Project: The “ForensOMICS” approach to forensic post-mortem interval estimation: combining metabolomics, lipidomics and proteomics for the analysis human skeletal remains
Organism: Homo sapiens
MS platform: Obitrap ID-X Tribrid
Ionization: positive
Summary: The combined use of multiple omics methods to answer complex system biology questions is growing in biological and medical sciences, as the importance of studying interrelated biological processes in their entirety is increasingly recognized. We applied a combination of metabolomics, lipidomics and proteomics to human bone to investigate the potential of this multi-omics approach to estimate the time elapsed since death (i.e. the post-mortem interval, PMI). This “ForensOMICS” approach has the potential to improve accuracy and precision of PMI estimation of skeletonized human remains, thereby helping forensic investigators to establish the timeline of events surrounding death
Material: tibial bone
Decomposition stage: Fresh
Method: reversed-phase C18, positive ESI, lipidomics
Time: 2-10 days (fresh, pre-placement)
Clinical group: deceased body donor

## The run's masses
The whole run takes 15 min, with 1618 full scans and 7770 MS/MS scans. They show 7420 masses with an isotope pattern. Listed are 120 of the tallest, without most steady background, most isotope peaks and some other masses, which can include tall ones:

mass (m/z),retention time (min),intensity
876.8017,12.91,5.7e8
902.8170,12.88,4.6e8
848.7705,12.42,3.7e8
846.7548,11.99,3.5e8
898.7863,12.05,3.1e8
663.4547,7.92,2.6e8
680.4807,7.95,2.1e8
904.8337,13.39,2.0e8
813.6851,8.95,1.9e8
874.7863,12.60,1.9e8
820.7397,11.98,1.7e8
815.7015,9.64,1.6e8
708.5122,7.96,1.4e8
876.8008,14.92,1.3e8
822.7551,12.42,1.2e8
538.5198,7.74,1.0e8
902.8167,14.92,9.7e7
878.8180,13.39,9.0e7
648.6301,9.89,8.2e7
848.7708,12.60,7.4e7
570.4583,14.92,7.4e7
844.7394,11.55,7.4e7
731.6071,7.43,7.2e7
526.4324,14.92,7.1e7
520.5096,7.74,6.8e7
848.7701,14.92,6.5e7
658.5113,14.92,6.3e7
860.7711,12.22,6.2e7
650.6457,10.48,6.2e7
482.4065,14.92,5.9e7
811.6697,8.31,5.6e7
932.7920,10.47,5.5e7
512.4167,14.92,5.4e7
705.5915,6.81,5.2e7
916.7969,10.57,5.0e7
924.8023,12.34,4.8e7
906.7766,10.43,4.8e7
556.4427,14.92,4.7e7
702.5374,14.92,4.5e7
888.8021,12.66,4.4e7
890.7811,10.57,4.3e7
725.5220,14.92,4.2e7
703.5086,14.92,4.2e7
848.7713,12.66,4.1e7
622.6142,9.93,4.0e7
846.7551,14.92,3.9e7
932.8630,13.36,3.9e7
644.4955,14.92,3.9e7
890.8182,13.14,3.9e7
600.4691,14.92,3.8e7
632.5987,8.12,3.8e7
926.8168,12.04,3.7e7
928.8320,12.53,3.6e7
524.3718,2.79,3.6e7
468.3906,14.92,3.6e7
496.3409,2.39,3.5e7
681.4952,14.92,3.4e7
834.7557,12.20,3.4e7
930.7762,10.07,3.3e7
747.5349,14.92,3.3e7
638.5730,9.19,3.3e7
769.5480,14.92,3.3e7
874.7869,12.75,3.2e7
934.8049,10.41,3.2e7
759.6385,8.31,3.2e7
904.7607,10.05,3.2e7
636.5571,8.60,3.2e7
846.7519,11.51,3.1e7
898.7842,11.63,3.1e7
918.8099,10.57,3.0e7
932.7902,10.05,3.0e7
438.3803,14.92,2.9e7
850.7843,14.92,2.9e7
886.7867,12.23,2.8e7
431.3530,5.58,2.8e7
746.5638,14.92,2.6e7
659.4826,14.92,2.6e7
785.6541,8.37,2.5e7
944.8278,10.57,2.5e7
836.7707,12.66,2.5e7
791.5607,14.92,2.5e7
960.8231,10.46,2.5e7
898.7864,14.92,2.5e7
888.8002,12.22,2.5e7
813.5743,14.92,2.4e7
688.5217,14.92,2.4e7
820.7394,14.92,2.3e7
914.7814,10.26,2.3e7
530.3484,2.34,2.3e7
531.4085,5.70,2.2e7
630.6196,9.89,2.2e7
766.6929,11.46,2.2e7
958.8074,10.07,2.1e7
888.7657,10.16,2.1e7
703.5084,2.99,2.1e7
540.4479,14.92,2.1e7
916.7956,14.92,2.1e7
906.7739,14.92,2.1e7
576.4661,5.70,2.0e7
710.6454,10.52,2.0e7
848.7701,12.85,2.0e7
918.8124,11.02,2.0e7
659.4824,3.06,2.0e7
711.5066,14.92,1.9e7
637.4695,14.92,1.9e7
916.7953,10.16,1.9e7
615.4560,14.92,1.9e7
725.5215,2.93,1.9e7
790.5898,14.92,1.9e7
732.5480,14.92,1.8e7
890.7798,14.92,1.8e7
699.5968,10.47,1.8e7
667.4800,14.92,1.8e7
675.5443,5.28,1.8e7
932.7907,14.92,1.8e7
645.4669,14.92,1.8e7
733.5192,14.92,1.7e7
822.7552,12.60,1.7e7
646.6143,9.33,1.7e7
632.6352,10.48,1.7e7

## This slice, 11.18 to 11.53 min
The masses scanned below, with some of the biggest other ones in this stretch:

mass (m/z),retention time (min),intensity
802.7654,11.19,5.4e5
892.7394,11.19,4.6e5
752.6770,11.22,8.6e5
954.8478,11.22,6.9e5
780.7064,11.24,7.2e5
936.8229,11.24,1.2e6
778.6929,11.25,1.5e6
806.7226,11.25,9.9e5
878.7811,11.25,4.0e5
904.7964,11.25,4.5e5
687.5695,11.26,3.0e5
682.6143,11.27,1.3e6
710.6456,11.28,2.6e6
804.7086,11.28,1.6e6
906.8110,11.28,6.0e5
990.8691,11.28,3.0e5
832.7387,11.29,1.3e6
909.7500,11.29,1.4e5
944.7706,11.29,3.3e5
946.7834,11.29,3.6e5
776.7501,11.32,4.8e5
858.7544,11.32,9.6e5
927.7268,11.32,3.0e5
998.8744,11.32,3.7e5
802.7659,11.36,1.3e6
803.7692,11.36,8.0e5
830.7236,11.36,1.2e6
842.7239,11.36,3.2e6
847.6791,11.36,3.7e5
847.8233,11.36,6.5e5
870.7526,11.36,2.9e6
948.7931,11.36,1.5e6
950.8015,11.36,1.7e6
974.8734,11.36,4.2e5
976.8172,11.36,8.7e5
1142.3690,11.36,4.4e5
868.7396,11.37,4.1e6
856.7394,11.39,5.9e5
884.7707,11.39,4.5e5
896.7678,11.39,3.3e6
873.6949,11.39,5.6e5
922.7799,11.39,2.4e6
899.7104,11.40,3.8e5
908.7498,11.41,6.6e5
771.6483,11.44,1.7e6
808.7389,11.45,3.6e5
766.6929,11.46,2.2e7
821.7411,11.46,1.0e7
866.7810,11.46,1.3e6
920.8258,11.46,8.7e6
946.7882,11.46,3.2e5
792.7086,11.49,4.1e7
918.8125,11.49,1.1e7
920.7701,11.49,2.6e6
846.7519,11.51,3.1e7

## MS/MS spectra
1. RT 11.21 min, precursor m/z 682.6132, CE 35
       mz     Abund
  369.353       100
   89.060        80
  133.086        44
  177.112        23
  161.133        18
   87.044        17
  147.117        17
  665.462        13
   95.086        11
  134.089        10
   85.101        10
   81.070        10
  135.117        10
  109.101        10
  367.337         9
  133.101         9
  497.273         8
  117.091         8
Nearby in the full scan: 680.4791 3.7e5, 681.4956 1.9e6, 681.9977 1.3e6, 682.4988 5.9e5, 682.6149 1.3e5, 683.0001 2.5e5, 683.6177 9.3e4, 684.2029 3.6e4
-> Likely the lipid CE 18:2;O (C45H76O3, [M+NH4]+). Estimated probability 0.85. The spectrum may be mixed.
Fragment ions: 81.070 C6H9+ | 85.101 C6H13+ | 87.044 C4H7O2+ | 95.086 C7H11+ | 109.101 C8H13+ | 117.091 C6H13O2+ | 135.117 C10H15+ | 147.117 C11H15+ | 161.133 C12H17+ | 367.337 C27H43+ | 369.353 C27H45+

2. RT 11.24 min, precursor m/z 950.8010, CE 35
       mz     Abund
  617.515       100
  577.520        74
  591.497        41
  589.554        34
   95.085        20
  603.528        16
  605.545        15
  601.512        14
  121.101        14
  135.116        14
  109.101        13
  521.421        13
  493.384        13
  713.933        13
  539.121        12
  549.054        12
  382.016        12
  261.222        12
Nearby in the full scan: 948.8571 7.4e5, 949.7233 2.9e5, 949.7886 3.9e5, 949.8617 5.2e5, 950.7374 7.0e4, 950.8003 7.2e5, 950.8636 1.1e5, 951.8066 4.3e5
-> Best ion formula, uncertain: C57H108NO9+.
Fragment ions: 95.085 C7H11+ | 109.101 C8H13+ | 121.101 C9H13+ | 135.116 C10H15+ | 261.222 C18H29O+ | 493.384 C37H49+ | 577.520 C37H69O4+ | 589.554 C39H73O3+ | 591.497 C37H67O5+ | 617.515 C39H69O5+

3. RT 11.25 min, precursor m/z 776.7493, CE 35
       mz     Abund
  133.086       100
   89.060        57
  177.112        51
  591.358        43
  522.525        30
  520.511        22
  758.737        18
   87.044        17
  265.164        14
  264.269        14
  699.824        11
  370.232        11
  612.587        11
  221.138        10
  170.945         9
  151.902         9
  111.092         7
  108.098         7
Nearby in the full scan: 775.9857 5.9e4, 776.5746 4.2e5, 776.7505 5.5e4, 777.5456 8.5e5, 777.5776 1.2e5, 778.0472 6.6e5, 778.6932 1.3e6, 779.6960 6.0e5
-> A weak lead: Cer 50:2;O3, C50H97NO4, [M+H]+. Estimated probability 0.63. The spectrum may be mixed.
Fragment ions: 87.044 C4H7O2+ | 264.269 C18H34N+ | 520.511 C34H66NO2+ | 522.525 C34H68NO2+ | 758.737 C50H96NO3+ (H2O lost)

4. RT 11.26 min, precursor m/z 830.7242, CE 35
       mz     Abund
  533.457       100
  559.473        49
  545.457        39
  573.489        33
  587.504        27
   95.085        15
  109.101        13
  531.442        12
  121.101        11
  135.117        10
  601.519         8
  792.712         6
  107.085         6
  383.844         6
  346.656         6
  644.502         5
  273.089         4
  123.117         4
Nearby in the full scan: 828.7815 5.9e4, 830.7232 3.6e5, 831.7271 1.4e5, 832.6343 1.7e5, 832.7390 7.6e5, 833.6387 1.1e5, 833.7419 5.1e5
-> triacylglycerol; TG 49:4; C52H92O6; [M+NH4]+.
Fragment ions: 95.085 C7H11+ | 107.085 C8H11+ | 109.101 C8H13+ | 121.101 C9H13+ | 123.117 C9H15+ | 135.117 C10H15+ | 531.442 C34H59O4+ | 533.457 C34H61O4+ | 545.457 C35H61O4+ | 559.473 C36H63O4+ | 573.489 C37H65O4+ | 587.504 C38H67O4+ | 601.519 C39H69O4+

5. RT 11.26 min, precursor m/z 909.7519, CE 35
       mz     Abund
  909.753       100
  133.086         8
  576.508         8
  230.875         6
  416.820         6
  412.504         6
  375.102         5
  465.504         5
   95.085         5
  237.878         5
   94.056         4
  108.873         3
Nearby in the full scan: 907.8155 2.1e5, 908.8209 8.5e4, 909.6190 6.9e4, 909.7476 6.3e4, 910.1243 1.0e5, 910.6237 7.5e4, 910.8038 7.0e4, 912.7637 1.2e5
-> Ion formula C56H102NaO7+; adduct and structure open. Another ion of the same compound would help confirm this. The spectrum may be mixed.

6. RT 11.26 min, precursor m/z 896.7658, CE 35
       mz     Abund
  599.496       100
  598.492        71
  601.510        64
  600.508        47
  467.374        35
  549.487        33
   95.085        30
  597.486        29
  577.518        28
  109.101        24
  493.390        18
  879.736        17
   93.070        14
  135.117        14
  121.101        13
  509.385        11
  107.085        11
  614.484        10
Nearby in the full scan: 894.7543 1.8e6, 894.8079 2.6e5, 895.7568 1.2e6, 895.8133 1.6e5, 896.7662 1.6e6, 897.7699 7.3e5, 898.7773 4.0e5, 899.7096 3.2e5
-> Best ion formula, uncertain: C57H102NO6+.

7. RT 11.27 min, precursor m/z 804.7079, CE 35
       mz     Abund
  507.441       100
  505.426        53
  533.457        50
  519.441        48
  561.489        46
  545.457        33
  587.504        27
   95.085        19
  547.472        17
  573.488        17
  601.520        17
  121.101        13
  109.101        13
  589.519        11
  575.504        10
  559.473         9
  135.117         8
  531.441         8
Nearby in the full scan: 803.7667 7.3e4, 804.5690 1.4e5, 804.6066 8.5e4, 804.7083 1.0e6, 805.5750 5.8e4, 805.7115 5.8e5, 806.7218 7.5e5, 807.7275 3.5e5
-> [M+NH4]+ of TG 47:3, C50H90O6 (rule-based lipid annotation).
Fragment ions: 95.085 C7H11+ | 109.101 C8H13+ | 121.101 C9H13+ | 135.117 C10H15+ | 505.426 C32H57O4+ | 507.441 C32H59O4+ | 519.441 C33H59O4+ | 531.441 C34H59O4+ | 533.457 C34H61O4+ | 545.457 C35H61O4+ | 547.472 C35H63O4+ | 559.473 C36H63O4+ | 561.489 C36H65O4+ | 573.488 C37H65O4+ | 575.504 C37H67O4+ | 587.504 C38H67O4+ | 589.519 C38H69O4+ | 601.520 C39H69O4+

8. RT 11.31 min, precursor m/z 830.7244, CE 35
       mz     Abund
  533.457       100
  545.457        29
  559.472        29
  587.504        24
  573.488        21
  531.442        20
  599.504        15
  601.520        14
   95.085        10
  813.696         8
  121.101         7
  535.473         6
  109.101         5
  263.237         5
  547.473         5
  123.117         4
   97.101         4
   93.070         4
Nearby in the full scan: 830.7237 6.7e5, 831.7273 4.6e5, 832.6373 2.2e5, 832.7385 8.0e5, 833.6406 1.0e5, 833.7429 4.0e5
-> triacylglycerol; TG 49:4; C52H92O6; [M+NH4]+.
Fragment ions: 93.070 C7H9+ | 95.085 C7H11+ | 97.101 C7H13+ | 109.101 C8H13+ | 121.101 C9H13+ | 123.117 C9H15+ | 263.237 C18H31O+ | 531.442 C34H59O4+ | 533.457 C34H61O4+ | 535.473 C34H63O4+ | 545.457 C35H61O4+ | 547.473 C35H63O4+ | 559.472 C36H63O4+ | 573.488 C37H65O4+ | 587.504 C38H67O4+ | 599.504 C39H67O4+ | 601.520 C39H69O4+ | 813.696 C52H93O6+ (NH3 lost)

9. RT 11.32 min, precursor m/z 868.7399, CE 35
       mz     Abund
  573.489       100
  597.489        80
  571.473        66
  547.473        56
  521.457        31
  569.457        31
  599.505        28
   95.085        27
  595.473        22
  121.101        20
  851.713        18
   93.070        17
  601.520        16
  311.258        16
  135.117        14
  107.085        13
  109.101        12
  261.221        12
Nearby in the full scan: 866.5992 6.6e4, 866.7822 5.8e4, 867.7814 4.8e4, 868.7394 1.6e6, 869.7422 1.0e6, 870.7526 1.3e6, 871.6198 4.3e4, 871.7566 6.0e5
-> Level 3: TG 52:6 | C55H94O6 | [M+NH4]+. Only the total of carbons and double bonds is known.
Fragment ions: 93.070 C7H9+ | 95.085 C7H11+ | 107.085 C8H11+ | 109.101 C8H13+ | 121.101 C9H13+ | 135.117 C10H15+ | 261.221 C18H29O+ | 311.258 C19H35O3+ | 521.457 C33H61O4+ | 547.473 C35H63O4+ | 569.457 C37H61O4+ | 571.473 C37H63O4+ | 573.489 C37H65O4+ | 595.473 C39H63O4+ | 597.489 C39H65O4+ | 599.505 C39H67O4+ | 601.520 C39H69O4+ | 851.713 C55H95O6+ (NH3 lost)

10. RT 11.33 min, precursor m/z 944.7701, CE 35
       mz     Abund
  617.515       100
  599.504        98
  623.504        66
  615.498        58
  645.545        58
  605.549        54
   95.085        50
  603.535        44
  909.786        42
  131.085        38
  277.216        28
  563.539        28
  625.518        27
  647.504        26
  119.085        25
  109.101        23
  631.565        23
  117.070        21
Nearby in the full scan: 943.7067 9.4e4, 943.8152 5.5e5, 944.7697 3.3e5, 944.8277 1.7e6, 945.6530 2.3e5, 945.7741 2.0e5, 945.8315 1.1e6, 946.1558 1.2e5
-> C61H102NO6+; most likely C61H98O6 as [M+NH4]+. No structure assigned. Estimated probability 0.93. Class: Glycerolipids.
Fragment ions: 95.085 C7H11+ | 109.101 C8H13+ | 117.070 C9H9+ | 119.085 C9H11+ | 131.085 C10H11+ | 277.216 C18H29O2+ | 563.539 C37H71O3+ | 599.504 C39H67O4+ | 603.535 C39H71O4+ | 605.549 C39H73O4+ | 615.498 C39H67O5+ | 617.515 C39H69O5+ | 623.504 C41H67O4+ | 625.518 C41H69O4+ | 631.565 C41H75O4+ | 645.545 C41H73O5+ | 647.504 C43H67O4+

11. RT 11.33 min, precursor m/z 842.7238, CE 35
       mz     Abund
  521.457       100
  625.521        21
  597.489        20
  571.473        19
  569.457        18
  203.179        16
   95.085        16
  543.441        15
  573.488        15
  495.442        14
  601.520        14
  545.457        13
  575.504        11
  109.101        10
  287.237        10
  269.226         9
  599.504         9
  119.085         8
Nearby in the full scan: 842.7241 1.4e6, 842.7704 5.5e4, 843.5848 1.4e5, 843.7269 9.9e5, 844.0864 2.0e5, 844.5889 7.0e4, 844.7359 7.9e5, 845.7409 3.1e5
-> Level 3: TG 50:5 | C53H92O6 | [M+NH4]+.
Fragment ions: 95.085 C7H11+ | 109.101 C8H13+ | 119.085 C9H11+ | 203.179 C15H23+ | 269.226 C20H29+ | 287.237 C20H31O+ | 495.442 C31H59O4+ | 521.457 C33H61O4+ | 543.441 C35H59O4+ | 545.457 C35H61O4+ | 569.457 C37H61O4+ | 571.473 C37H63O4+ | 573.488 C37H65O4+ | 575.504 C37H67O4+ | 597.489 C39H65O4+ | 599.504 C39H67O4+ | 601.520 C39H69O4+ | 625.521 C41H69O4+

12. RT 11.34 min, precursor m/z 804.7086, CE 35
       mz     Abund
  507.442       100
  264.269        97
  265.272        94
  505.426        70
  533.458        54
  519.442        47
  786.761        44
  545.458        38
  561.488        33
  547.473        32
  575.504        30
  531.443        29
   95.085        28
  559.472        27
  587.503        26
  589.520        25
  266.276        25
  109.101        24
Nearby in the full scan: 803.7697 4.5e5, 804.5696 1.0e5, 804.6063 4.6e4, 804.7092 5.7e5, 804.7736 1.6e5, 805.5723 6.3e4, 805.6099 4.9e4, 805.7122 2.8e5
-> Ion formula C50H94NO6+; adduct and structure open. Estimated probability 0.98.
Fragment ions: 95.085 C7H11+ | 109.101 C8H13+ | 264.269 C18H34N+ | 505.426 C32H57O4+ | 507.442 C32H59O4+ | 519.442 C33H59O4+ | 531.443 C34H59O4+ | 533.458 C34H61O4+ | 545.458 C35H61O4+ | 547.473 C35H63O4+ | 559.472 C36H63O4+ | 561.488 C36H65O4+ | 575.504 C37H67O4+ | 587.503 C38H67O4+ | 589.520 C38H69O4+

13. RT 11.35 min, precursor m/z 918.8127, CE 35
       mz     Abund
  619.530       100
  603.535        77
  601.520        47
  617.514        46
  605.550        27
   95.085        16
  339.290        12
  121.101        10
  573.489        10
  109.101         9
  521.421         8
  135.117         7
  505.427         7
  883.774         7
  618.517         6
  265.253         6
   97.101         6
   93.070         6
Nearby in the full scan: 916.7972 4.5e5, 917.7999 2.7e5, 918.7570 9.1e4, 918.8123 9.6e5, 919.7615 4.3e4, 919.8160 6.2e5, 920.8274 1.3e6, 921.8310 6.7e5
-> Ion formula C57H108NO7+; adduct and structure open. Estimated probability 0.98. Class: Glycerolipids.
Fragment ions: 93.070 C7H9+ | 95.085 C7H11+ | 97.101 C7H13+ | 109.101 C8H13+ | 121.101 C9H13+ | 135.117 C10H15+ | 265.253 C18H33O+ | 339.290 C21H39O3+ | 521.421 C32H57O5+ | 573.489 C37H65O4+ | 601.520 C39H69O4+ | 603.535 C39H71O4+ | 605.550 C39H73O4+ | 617.514 C39H69O5+ | 619.530 C39H71O5+ | 883.774 C57H103O6+ (H2O + NH3 lost)

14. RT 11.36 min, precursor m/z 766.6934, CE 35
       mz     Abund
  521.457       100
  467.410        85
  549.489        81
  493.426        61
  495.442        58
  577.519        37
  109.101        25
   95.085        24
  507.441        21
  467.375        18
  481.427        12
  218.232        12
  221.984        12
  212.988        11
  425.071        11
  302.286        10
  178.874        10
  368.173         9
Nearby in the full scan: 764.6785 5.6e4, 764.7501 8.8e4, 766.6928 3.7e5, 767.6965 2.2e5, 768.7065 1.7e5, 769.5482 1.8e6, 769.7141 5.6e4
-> Lipid: TG 44:1 (C47H88O6, [M+NH4]+). Only the total of carbons and double bonds is known.
Fragment ions: 95.085 C7H11+ | 109.101 C8H13+ | 467.375 C28H51O5+ | 467.410 C29H55O4+ | 493.426 C31H57O4+ | 495.442 C31H59O4+ | 507.441 C32H59O4+ | 521.457 C33H61O4+ | 549.489 C35H65O4+ | 577.519 C37H69O4+ (C10H23NO2 lost)

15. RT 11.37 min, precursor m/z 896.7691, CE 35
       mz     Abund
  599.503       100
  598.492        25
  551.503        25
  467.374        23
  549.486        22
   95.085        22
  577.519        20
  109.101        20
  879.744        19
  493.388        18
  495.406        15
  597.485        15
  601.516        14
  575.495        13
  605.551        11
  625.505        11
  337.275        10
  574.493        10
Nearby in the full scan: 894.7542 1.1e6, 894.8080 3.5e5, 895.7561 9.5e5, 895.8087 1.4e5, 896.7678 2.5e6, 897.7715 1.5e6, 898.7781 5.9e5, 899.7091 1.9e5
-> [M+NH4]+ of TG 54:6, C57H98O6 (rule-based lipid annotation). Only the total of carbons and double bonds is known.
Fragment ions: 95.085 C7H11+ | 109.101 C8H13+ | 337.275 C24H35N+• | 467.374 C28H51O5+ | 493.388 C30H53O5+ | 495.406 C30H55O5+ | 549.486 C35H65O4+ | 551.503 C35H67O4+ | 577.519 C37H69O4+ | 599.503 C39H67O4+ | 605.551 C39H73O4+ | 625.505 C40H67NO4+• | 879.744 C57H99O6+ (NH3 lost)

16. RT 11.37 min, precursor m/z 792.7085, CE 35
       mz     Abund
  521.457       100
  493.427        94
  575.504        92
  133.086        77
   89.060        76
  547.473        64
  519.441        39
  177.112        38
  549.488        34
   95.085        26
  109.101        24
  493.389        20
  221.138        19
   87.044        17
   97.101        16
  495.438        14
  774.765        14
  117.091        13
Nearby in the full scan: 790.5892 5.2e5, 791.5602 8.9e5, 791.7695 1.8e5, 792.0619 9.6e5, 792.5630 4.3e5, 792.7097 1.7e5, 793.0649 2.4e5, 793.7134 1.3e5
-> Best ion formula, uncertain: C49H94NO6+.
Fragment ions: 87.044 C4H7O2+ | 95.085 C7H11+ | 97.101 C7H13+ | 109.101 C8H13+ | 117.091 C6H13O2+ | 493.389 C30H53O5+ | 493.427 C31H57O4+ | 519.441 C33H59O4+ | 521.457 C33H61O4+ | 547.473 C35H63O4+ | 549.488 C35H65O4+ | 575.504 C37H67O4+

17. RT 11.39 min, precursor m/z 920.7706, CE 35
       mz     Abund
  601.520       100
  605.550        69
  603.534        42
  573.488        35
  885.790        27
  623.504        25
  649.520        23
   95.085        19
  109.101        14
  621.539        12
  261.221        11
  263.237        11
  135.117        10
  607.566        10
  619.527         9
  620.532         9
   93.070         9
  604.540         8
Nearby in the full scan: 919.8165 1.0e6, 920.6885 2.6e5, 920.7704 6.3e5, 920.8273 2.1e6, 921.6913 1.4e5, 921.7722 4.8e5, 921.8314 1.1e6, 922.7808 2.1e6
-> Best ion formula, uncertain: C59H102NO6+.
Fragment ions: 93.070 C7H9+ | 95.085 C7H11+ | 109.101 C8H13+ | 135.117 C10H15+ | 261.221 C18H29O+ | 263.237 C18H31O+ | 573.488 C37H65O4+ | 601.520 C39H69O4+ | 603.534 C39H71O4+ | 605.550 C39H73O4+ | 607.566 C39H75O4+ | 623.504 C41H67O4+ | 649.520 C43H69O4+

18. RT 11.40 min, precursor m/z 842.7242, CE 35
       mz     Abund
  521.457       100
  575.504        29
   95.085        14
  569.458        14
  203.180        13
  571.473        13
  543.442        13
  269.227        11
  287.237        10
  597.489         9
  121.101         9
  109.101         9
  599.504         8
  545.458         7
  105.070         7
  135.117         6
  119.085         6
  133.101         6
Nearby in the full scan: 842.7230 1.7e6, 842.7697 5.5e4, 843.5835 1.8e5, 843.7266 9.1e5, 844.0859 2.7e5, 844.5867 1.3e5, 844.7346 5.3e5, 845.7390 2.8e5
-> triacylglycerol; TG 50:5; C53H92O6; [M+NH4]+.
Fragment ions: 95.085 C7H11+ | 105.070 C8H9+ | 109.101 C8H13+ | 119.085 C9H11+ | 121.101 C9H13+ | 135.117 C10H15+ | 203.180 C15H23+ | 269.227 C20H29+ | 287.237 C20H31O+ | 521.457 C33H61O4+ | 543.442 C35H59O4+ | 545.458 C35H61O4+ | 569.458 C37H61O4+ | 571.473 C37H63O4+ | 575.504 C37H67O4+ | 597.489 C39H65O4+ | 599.504 C39H67O4+

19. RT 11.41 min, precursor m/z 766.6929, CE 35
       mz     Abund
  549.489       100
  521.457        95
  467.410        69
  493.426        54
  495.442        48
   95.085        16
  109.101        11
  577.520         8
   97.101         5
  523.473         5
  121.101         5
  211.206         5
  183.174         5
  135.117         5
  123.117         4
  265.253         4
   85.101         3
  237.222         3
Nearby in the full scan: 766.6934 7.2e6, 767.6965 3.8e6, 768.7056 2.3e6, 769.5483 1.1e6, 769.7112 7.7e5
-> triacylglycerol; TG 44:1; C47H88O6; [M+NH4]+.
Fragment ions: 95.085 C7H11+ | 97.101 C7H13+ | 109.101 C8H13+ | 121.101 C9H13+ | 135.117 C10H15+ | 183.174 C12H23O+ | 211.206 C14H27O+ | 467.410 C29H55O4+ | 493.426 C31H57O4+ | 495.442 C31H59O4+ | 521.457 C33H61O4+ | 523.473 C33H63O4+ | 549.489 C35H65O4+ | 577.520 C37H69O4+ (C10H23NO2 lost)

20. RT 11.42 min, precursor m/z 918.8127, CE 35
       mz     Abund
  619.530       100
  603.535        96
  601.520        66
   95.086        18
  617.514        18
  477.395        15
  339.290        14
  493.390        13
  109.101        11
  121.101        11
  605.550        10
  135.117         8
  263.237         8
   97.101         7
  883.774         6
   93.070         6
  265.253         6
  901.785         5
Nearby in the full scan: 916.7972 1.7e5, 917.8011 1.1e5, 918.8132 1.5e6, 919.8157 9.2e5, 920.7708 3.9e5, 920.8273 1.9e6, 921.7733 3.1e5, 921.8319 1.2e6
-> Ion formula C57H108NO7+; adduct and structure open. Estimated probability 0.98. Class: Glycerolipids.
Fragment ions: 93.070 C7H9+ | 95.086 C7H11+ | 97.101 C7H13+ | 109.101 C8H13+ | 121.101 C9H13+ | 135.117 C10H15+ | 263.237 C18H31O+ | 265.253 C18H33O+ | 339.290 C21H39O3+ | 477.395 C30H53O4+ | 493.390 C30H53O5+ | 601.520 C39H69O4+ | 603.535 C39H71O4+ | 605.550 C39H73O4+ | 617.514 C39H69O5+ | 619.530 C39H71O5+ | 883.774 C57H103O6+ (H2O + NH3 lost) | 901.785 C57H105O7+ (NH3 lost)

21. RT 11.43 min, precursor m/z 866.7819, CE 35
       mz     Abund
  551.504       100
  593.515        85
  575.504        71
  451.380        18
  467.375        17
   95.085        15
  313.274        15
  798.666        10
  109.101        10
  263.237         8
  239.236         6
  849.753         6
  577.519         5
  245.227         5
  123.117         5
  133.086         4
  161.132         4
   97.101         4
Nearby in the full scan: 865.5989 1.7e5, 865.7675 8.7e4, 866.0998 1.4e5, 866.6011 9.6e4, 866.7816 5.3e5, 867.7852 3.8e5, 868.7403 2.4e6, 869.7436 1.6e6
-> Best ion formula, uncertain: C53H104NO7+.
Fragment ions: 95.085 C7H11+ | 109.101 C8H13+ | 123.117 C9H15+ | 239.236 C16H31O+ | 245.227 C18H29+ | 263.237 C18H31O+ | 313.274 C19H37O3+ | 451.380 C31H49NO+• | 467.375 C31H49NO2+• | 551.504 C35H67O4+ | 577.519 C37H69O4+ | 593.515 C37H69O5+ | 849.753 C53H101O7+ (NH3 lost)

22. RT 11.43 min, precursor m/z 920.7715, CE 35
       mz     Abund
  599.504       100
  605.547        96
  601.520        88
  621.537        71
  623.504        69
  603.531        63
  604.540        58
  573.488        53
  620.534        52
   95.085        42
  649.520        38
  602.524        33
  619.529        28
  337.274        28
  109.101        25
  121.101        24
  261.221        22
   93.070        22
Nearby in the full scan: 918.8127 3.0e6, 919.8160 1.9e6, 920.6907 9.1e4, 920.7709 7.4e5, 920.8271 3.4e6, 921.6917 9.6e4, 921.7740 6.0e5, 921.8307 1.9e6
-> Best ion formula, uncertain: C59H102NO6+.
Fragment ions: 93.070 C7H9+ | 95.085 C7H11+ | 109.101 C8H13+ | 121.101 C9H13+ | 261.221 C18H29O+ | 337.274 C21H37O3+ | 573.488 C37H65O4+ | 599.504 C39H67O4+ | 601.520 C39H69O4+ | 619.529 C39H71O5+ | 623.504 C41H67O4+ | 649.520 C43H69O4+

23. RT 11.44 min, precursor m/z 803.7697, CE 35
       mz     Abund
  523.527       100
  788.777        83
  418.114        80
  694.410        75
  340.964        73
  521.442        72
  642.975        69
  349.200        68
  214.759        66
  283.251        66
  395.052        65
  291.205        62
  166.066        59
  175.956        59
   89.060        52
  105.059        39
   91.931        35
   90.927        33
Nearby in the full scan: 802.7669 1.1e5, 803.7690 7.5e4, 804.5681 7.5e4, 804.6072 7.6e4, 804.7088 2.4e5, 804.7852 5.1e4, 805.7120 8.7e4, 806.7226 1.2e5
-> Best ion formula, uncertain: C52H100NO4+. The selected precursor is its M+1 isotope peak.

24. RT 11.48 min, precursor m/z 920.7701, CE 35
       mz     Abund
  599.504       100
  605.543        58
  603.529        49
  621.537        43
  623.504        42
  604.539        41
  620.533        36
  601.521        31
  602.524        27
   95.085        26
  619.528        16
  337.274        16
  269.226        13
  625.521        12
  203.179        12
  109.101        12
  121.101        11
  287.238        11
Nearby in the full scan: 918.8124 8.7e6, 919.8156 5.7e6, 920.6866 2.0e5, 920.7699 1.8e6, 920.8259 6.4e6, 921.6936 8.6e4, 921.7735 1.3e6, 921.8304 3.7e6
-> Best ion formula, uncertain: C59H102NO6+.
Fragment ions: 95.085 C7H11+ | 109.101 C8H13+ | 121.101 C9H13+ | 203.179 C15H23+ | 269.226 C20H29+ | 287.238 C20H31O+ | 337.274 C21H37O3+ | 599.504 C39H67O4+ | 601.521 C39H69O4+ | 619.528 C39H71O5+ | 623.504 C41H67O4+ | 625.521 C41H69O4+

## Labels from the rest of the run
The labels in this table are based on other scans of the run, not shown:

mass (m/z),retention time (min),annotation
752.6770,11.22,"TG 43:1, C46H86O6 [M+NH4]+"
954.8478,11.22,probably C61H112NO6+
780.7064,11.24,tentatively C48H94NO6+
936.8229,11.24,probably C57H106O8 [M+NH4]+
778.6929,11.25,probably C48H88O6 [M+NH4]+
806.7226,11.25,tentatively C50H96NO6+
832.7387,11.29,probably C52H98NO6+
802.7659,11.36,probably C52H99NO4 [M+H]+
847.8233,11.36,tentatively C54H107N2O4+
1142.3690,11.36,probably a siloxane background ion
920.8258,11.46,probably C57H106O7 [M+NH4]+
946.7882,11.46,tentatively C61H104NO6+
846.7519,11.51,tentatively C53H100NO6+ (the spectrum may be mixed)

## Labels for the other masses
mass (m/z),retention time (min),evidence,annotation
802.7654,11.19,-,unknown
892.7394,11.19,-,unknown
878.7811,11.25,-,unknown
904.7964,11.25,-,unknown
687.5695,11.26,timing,probably [M+Na]+ of the molecule that gives 682.6143 (likely CE 18:2;O)
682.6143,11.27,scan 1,"likely CE 18:2;O, C45H76O3 [M+NH4]+ (the spectrum may be mixed)"
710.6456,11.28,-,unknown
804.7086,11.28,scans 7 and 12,"TG 47:3, C50H90O6 [M+NH4]+"
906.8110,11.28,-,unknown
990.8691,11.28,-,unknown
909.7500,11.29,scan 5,probably C56H102NaO7+ (the spectrum may be mixed)
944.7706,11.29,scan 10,probably C61H98O6 [M+NH4]+
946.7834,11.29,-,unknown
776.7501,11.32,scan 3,"tentatively Cer 50:2;O3, C50H97NO4 [M+H]+ (the spectrum may be mixed)"
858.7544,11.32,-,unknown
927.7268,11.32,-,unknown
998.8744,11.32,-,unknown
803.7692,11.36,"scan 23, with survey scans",probably an isotope peak of 802.7659
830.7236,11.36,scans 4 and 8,"TG 49:4, C52H92O6 [M+NH4]+"
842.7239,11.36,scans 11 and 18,"TG 50:5, C53H92O6 [M+NH4]+"
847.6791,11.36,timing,probably [M+Na]+ of the molecule that gives 842.7239 (TG 50:5)
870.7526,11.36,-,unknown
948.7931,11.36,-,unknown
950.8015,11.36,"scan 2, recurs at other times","tentatively C57H108NO9+ (perhaps background, or a peak's tail)"
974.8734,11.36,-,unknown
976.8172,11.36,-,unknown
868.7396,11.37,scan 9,"TG 52:6, C55H94O6 [M+NH4]+"
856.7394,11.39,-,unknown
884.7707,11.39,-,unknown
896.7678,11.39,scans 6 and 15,"TG 54:6, C57H98O6 [M+NH4]+"
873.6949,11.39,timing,probably [M+Na]+ of the molecule that gives 868.7396 (TG 52:6)
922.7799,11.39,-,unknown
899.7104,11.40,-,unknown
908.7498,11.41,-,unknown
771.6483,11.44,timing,probably [M+Na]+ of the molecule that gives 766.6929 (TG 44:1)
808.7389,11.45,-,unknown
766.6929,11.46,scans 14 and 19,"TG 44:1, C47H88O6 [M+NH4]+"
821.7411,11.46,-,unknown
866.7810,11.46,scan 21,tentatively C53H104NO7+
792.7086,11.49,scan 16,tentatively C49H94NO6+
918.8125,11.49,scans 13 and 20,C57H108NO7+
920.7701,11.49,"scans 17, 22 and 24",tentatively C59H102NO6+

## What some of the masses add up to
- At 11.27 min, 2 masses probably come from one molecule, likely CE 18:2;O (C45H76O3): 682.6143 [M+NH4]+ and 687.5695 [M+Na]+.
- At 11.36 min, 2 masses probably come from one molecule, TG 50:5 (C53H92O6): 842.7239 [M+NH4]+ and 847.6791 [M+Na]+.
- At 11.37 min, 2 masses probably come from one molecule, TG 52:6 (C55H94O6): 868.7396 [M+NH4]+ and 873.6949 [M+Na]+.
- At 11.46 min, 2 masses probably come from one molecule, TG 44:1 (C47H88O6): 766.6929 [M+NH4]+ and 771.6483 [M+Na]+.